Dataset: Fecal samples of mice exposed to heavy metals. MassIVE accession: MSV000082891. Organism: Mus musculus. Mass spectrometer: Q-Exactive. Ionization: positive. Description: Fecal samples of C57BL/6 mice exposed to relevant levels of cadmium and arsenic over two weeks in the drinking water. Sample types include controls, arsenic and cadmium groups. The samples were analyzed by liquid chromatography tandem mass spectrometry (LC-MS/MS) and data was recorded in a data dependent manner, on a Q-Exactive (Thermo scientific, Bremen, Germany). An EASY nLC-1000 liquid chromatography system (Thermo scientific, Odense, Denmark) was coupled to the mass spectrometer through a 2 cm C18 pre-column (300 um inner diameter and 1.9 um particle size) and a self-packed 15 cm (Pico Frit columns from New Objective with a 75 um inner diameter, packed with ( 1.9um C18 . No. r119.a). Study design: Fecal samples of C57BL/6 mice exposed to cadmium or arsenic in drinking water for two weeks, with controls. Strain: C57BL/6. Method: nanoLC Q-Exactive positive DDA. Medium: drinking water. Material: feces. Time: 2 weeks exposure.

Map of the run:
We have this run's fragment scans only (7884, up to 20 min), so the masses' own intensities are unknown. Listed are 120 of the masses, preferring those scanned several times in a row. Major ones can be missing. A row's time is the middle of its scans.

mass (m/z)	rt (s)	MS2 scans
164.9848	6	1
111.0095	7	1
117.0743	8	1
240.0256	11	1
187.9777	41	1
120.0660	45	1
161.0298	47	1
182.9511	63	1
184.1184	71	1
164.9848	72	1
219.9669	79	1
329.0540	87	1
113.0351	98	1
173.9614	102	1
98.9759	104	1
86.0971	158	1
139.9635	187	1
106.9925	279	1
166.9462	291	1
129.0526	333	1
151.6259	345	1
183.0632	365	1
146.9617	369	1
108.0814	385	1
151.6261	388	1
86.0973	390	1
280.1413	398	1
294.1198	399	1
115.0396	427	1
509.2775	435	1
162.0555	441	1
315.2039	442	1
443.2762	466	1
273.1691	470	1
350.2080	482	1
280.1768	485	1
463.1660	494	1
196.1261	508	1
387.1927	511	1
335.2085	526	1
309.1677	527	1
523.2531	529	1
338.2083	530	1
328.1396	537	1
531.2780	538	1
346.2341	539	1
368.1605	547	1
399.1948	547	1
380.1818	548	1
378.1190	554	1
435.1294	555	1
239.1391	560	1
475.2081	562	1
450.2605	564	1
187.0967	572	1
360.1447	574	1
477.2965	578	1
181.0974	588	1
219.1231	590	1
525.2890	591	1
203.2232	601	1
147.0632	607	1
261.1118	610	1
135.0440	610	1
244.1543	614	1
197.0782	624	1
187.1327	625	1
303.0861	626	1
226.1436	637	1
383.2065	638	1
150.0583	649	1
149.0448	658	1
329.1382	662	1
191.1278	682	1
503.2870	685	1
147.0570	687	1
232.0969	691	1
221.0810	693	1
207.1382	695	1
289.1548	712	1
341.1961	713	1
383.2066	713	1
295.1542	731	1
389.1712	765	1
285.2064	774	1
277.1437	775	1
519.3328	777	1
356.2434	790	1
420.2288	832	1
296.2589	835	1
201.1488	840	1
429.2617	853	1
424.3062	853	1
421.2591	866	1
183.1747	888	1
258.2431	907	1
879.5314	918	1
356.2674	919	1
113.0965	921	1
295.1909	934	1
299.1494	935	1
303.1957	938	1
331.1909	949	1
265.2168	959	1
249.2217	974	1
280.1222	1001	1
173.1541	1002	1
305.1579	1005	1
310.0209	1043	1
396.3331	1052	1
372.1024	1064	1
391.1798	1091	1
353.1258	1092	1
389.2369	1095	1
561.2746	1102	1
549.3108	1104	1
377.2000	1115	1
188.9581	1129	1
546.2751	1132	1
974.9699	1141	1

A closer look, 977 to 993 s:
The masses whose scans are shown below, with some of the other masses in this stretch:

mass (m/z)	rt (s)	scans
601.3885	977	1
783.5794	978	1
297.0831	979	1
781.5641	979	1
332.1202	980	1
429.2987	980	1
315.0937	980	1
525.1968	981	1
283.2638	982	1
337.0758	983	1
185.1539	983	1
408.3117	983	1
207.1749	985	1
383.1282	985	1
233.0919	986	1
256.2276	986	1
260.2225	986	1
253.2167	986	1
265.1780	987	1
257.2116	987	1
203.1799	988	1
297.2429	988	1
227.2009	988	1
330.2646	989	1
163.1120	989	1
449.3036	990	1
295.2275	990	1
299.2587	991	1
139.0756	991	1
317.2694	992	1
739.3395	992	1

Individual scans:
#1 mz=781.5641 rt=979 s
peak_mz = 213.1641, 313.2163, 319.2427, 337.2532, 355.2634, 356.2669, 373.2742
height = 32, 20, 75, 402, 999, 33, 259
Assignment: Peaks explained: 373.2742 C24H37O3+, 355.2634 C24H35O2+, 337.2532 C24H33O+, 319.2427 C24H31+. Composition C48H77O8+; not identified further. Likely class: Steroids and steroid derivatives.

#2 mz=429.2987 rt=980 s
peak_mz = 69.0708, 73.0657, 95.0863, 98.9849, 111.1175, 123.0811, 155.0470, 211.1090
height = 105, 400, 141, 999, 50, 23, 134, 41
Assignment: Tentative composition C27H41O4+. A better scan would help confirm this. Some main peaks are unassigned, so the spectrum may be mixed.

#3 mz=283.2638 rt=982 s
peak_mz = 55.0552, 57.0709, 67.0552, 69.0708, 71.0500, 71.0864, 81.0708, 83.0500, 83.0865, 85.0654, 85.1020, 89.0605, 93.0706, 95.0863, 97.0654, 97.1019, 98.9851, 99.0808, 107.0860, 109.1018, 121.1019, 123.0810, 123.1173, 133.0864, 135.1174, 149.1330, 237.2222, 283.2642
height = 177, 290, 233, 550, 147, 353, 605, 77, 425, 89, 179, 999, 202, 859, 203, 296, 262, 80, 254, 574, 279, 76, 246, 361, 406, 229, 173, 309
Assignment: Assigned product ions: 135.1174 C10H15+, 109.1018 C8H13+, 95.0863 C7H11+, 83.0865 C6H11+, 81.0708 C6H9+, 69.0708 C5H9+. Likely formula C18H34O2 ([M+H]+, ion C18H35O2+).

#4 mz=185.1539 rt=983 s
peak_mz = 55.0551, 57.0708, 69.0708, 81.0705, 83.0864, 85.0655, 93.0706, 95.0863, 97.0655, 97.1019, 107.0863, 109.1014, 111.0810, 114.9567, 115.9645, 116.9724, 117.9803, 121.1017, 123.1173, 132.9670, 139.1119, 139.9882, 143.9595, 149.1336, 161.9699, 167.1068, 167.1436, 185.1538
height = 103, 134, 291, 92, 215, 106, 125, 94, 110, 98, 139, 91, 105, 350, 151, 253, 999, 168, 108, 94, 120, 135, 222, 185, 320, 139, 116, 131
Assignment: Losses from the precursor: H2O to 167.1436, 2 H2O to 149.1336, C2H6O to 139.1119. Assigned ions: 149.1336 C11H17+, 121.1017 C9H13+, 107.0863 C8H11+, 83.0864 C6H11+, 69.0708 C5H9+, 57.0708 C4H9+. Likely formula C11H20O2 ([M+H]+, ion C11H21O2+). Some main peaks are unassigned, so the spectrum may be mixed.

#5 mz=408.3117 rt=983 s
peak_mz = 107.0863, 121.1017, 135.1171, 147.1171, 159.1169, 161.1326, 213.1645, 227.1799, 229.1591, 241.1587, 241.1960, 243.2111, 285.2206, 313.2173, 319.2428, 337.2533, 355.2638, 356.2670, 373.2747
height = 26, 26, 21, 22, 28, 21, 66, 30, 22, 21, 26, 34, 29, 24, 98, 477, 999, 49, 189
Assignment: Losses from the precursor: H2O + NH3 to 373.2747. Peaks explained: 373.2747 C24H37O3+, 355.2638 C24H35O2+, 337.2533 C24H33O+, 319.2428 C24H31+. [M+NH4]+ of C24H38O4; a weak lead is 7alpha-hydroxy-3-oxo-5beta-cholan-24-oate, CC(CCC(=O)O)C1CCC2C3C(O)CC4CC(=O)CCC4(C)C3CCC12C or something close to it. Likely class: Steroids and steroid derivatives.

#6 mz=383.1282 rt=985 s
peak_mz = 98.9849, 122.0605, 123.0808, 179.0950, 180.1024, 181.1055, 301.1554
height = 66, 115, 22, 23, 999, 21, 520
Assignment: Ranked ion formulas (unconfirmed): C17H23N2O6S+ 0.58. Top candidate: [M+H]+ of C17H22N2O6S. If C17H23N2O6S+: assigned product ions: 301.1554 C17H21N2O3+, 180.1024 C10H14NO2+, 122.0605 C7H8NO+. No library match.

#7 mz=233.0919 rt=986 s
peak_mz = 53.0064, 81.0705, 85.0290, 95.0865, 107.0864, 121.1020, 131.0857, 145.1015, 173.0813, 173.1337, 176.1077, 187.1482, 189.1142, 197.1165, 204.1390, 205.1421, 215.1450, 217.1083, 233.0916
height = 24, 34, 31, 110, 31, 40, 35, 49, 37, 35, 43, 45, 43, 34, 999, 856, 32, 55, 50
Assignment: Composition C8H19NaO4P+; not identified further. This ion alone may not settle the call. Some main peaks are unassigned, so the spectrum may be mixed.

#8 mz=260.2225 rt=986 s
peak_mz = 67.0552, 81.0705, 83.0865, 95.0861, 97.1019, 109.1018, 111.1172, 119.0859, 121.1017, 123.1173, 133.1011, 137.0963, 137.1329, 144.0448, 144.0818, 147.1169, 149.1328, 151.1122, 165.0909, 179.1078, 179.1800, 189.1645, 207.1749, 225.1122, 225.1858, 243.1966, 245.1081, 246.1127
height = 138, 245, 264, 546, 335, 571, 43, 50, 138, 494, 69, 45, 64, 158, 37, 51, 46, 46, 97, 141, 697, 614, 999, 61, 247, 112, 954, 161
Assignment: Assigned ions: 207.1749 C14H23O+, 189.1645 C14H21+, 179.1800 C13H23+. Likely formula C14H26O3 ([M+NH4]+, ion C14H30NO3+).

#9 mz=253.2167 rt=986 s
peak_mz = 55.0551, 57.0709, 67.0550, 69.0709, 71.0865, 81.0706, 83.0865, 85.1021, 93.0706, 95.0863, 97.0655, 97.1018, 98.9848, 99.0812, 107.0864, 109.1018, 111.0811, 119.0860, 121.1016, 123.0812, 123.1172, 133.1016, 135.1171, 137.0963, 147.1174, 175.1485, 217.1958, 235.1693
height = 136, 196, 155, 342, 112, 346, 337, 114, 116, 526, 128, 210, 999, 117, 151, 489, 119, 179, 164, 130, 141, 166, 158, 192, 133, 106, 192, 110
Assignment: Losses from the precursor: 2 H2O to 217.1958. Fragments: 109.1018 C8H13+, 95.0863 C7H11+, 81.0706 C6H9+. Composition C16H29O2+; not identified further.

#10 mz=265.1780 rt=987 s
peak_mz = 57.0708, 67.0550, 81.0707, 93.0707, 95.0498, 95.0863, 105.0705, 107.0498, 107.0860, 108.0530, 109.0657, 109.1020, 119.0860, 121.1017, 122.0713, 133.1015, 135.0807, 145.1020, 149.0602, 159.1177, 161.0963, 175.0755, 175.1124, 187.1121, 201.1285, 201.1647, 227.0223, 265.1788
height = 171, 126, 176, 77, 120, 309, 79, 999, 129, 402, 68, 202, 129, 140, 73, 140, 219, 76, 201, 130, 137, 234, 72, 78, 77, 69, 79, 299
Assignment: Assigned ions: 135.0807 C9H11O+, 109.1020 C8H13+, 107.0498 C7H7O+, 95.0863 C7H11+, 81.0707 C6H9+, 57.0708 C4H9+. Tentative composition C14H26NaO3+.

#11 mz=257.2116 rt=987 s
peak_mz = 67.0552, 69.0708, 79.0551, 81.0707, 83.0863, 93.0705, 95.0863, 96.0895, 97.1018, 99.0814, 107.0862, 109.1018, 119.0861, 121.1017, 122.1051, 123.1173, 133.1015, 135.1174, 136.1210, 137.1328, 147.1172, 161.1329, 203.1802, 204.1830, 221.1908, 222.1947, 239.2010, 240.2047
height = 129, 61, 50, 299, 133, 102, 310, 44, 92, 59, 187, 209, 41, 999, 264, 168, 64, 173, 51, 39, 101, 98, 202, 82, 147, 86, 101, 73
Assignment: Fragment formulas: 203.1802 C15H23+, 121.1017 C9H13+, 109.1018 C8H13+, 107.0862 C8H11+, 95.0863 C7H11+, 81.0707 C6H9+. Level 3: related to the [M+H-H2O]+ ion of Brassylic acid, O=C(O)CCCCCCCCCCCC(=O)O, with +C2H6 (+30.0470 Da). That gives C15H29O3+. The link is tentative.

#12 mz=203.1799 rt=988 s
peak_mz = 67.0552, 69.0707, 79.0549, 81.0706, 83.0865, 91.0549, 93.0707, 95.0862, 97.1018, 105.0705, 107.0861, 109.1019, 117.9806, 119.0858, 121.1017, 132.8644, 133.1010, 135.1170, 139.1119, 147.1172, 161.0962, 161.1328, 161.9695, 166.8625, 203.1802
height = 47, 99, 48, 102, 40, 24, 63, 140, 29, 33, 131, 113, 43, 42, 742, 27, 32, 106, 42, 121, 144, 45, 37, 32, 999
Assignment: Assigned ions: 147.1172 C11H15+, 135.1170 C10H15+, 121.1017 C9H13+, 109.1019 C8H13+, 107.0861 C8H11+, 95.0862 C7H11+. Composition C15H23+; not identified further.

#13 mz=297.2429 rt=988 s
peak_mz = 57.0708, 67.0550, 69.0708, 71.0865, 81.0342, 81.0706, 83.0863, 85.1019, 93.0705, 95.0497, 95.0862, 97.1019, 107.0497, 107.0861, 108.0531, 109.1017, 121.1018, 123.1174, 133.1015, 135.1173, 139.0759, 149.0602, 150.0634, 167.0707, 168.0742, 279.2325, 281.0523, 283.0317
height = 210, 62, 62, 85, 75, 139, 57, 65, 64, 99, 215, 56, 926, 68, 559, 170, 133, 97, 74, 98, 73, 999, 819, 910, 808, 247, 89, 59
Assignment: Losses from the precursor: H2O to 279.2325. Fragment formulas: 279.2325 C18H31O2+, 107.0497 C7H7O+, 95.0862 C7H11+. Likely formula C18H32O3 ([M+H]+, ion C18H33O3+). Some main peaks are unassigned, so the spectrum may be mixed.

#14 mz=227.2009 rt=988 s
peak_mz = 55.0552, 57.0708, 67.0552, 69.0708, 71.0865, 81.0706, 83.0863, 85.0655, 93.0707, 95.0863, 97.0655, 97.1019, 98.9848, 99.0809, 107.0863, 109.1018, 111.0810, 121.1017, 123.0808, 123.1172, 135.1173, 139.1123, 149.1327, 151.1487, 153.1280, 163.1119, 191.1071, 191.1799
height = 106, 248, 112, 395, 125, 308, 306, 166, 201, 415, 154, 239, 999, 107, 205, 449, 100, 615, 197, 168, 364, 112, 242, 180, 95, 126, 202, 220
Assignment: Losses from the precursor: 2 H2O to 191.1799. Assigned ions: 121.1017 C9H13+, 109.1018 C8H13+, 95.0863 C7H11+, 83.0863 C6H11+, 81.0706 C6H9+, 69.0708 C5H9+. Likely formula C14H26O2 ([M+H]+, ion C14H27O2+). Likely class: Fatty Acyls.

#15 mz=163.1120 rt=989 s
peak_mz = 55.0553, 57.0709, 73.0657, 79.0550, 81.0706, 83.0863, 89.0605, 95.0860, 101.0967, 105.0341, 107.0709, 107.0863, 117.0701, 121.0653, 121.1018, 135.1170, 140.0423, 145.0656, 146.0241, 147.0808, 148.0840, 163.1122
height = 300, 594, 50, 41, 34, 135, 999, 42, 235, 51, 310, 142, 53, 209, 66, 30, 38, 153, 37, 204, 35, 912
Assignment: Losses from the precursor: C3H6 to 121.0653. Fragment formulas: 121.0653 C8H9O+, 57.0709 C4H9+, 55.0553 C4H7+. Composition C11H15O+; not identified further.

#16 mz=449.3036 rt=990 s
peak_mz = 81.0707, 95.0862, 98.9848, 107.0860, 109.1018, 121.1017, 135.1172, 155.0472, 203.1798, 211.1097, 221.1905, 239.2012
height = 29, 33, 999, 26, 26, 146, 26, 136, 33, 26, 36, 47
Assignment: Assigned ions: 239.2012 C15H27O2+, 155.0472 C4H12O4P+, 121.1017 C9H13+, 98.9848 H4O4P+. Tentative composition C23H46O6P+.

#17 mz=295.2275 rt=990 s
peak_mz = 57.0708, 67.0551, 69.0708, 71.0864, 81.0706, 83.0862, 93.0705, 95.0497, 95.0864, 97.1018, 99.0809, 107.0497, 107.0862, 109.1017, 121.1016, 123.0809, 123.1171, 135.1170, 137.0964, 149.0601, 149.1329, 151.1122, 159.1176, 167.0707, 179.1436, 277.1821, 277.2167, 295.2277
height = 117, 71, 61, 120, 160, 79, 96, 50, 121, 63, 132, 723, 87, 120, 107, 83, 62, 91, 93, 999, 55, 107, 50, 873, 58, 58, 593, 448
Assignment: Losses from the precursor: H2O to 277.2167. Assigned product ions: 277.2167 C18H29O2+, 167.0707 C9H11O3+, 149.0601 C9H9O2+, 107.0497 C7H7O+. Likely formula C18H30O3 ([M+H]+, ion C18H31O3+).

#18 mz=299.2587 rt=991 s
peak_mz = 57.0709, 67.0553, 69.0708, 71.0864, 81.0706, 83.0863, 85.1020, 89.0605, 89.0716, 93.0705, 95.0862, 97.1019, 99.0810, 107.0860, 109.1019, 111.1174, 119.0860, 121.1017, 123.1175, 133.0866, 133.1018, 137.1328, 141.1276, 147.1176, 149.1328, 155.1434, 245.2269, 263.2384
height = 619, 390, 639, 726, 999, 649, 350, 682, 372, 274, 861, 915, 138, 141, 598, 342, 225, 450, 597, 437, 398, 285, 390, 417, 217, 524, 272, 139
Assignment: Losses from the precursor: 2 H2O to 263.2384, 3 H2O to 245.2269. Fragment formulas: 97.1019 C7H13+, 95.0862 C7H11+, 81.0706 C6H9+. Likely formula C18H34O3 ([M+H]+, ion C18H35O3+). Likely class: Fatty Acyls.

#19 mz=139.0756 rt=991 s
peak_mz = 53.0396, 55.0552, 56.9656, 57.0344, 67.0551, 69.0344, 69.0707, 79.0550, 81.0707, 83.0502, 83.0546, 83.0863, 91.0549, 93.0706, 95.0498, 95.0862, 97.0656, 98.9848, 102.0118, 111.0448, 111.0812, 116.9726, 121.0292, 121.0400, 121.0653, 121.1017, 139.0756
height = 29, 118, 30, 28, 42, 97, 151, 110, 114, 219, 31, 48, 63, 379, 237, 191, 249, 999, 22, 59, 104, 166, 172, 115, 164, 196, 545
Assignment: Losses from the precursor: H2O to 121.0653, C2H2O to 97.0656, CO2 to 95.0862, CH2O2 to 93.0706. Fragment formulas: 97.0656 C6H9O+, 95.0498 C6H7O+, 93.0706 C7H9+, 83.0502 C5H7O+. Likely formula C8H10O2 ([M+H]+, ion C8H11O2+).
Possible structures for C8H10O2 [M+H]+ (probability):
- 4-Hydroxyphenylethanol, OCCc1ccc(O)cc1, p=0.22
- 4-[(1S)-1-hydroxyethyl]phenol, CC(O)c1ccc(O)cc1, p=0.08
- OCC(O)c1ccccc1, p=0.04
- Anisyl alcohol, COc1ccc(CO)cc1, p=0.04
- not listed, p=0.62

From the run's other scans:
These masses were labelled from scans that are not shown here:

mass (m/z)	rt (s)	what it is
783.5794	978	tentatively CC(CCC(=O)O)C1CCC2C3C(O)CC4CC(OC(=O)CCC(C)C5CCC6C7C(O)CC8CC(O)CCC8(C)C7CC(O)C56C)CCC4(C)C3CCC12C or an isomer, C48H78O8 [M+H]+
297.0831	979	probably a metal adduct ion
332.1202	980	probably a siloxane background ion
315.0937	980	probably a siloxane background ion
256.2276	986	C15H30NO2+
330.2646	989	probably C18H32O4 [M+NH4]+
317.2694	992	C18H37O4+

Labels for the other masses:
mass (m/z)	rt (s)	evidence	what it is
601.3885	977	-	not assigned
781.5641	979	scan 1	C48H77O8+
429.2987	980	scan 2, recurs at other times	tentatively C27H41O4+ (the spectrum may be mixed) (perhaps background, or a peak's tail)
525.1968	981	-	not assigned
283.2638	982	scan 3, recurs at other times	probably C18H34O2 [M+H]+ (perhaps background, or a peak's tail)
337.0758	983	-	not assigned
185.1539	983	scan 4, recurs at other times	probably C11H20O2 [M+H]+ (the spectrum may be mixed) (perhaps background, or a peak's tail)
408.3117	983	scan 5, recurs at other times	tentatively 7alpha-hydroxy-3-oxo-5beta-cholan-24-oate or an isomer, C24H38O4 [M+NH4]+ (perhaps background, or a peak's tail)
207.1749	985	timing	probably [M+H-2H2O]+ of the molecule that gives 260.2225 (C14H26O3)
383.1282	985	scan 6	not assigned
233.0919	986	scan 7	probably C8H19NaO4P+ (the spectrum may be mixed)
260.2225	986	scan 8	probably C14H26O3 [M+NH4]+
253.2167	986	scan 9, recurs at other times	C16H29O2+ (perhaps background, or a peak's tail)
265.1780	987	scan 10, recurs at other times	tentatively C14H26NaO3+ (perhaps background, or a peak's tail)
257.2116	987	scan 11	C15H29O3+
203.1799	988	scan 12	C15H23+
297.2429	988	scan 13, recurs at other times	probably C18H32O3 [M+H]+ (the spectrum may be mixed) (perhaps background, or a peak's tail)
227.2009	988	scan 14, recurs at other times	probably C14H26O2 [M+H]+ (perhaps background, or a peak's tail)
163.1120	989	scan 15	probably C11H15O+
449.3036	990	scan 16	tentatively C23H46O6P+
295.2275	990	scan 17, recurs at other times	probably C18H30O3 [M+H]+ (perhaps background, or a peak's tail)
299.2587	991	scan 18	probably C18H34O3 [M+H]+
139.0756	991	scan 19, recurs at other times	probably C8H10O2 [M+H]+ (perhaps background, or a peak's tail)
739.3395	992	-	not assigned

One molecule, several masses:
- At 986 s, 2 masses probably come from one molecule, C14H26O3: 260.2225 [M+NH4]+ and 207.1749 [M+H-2H2O]+.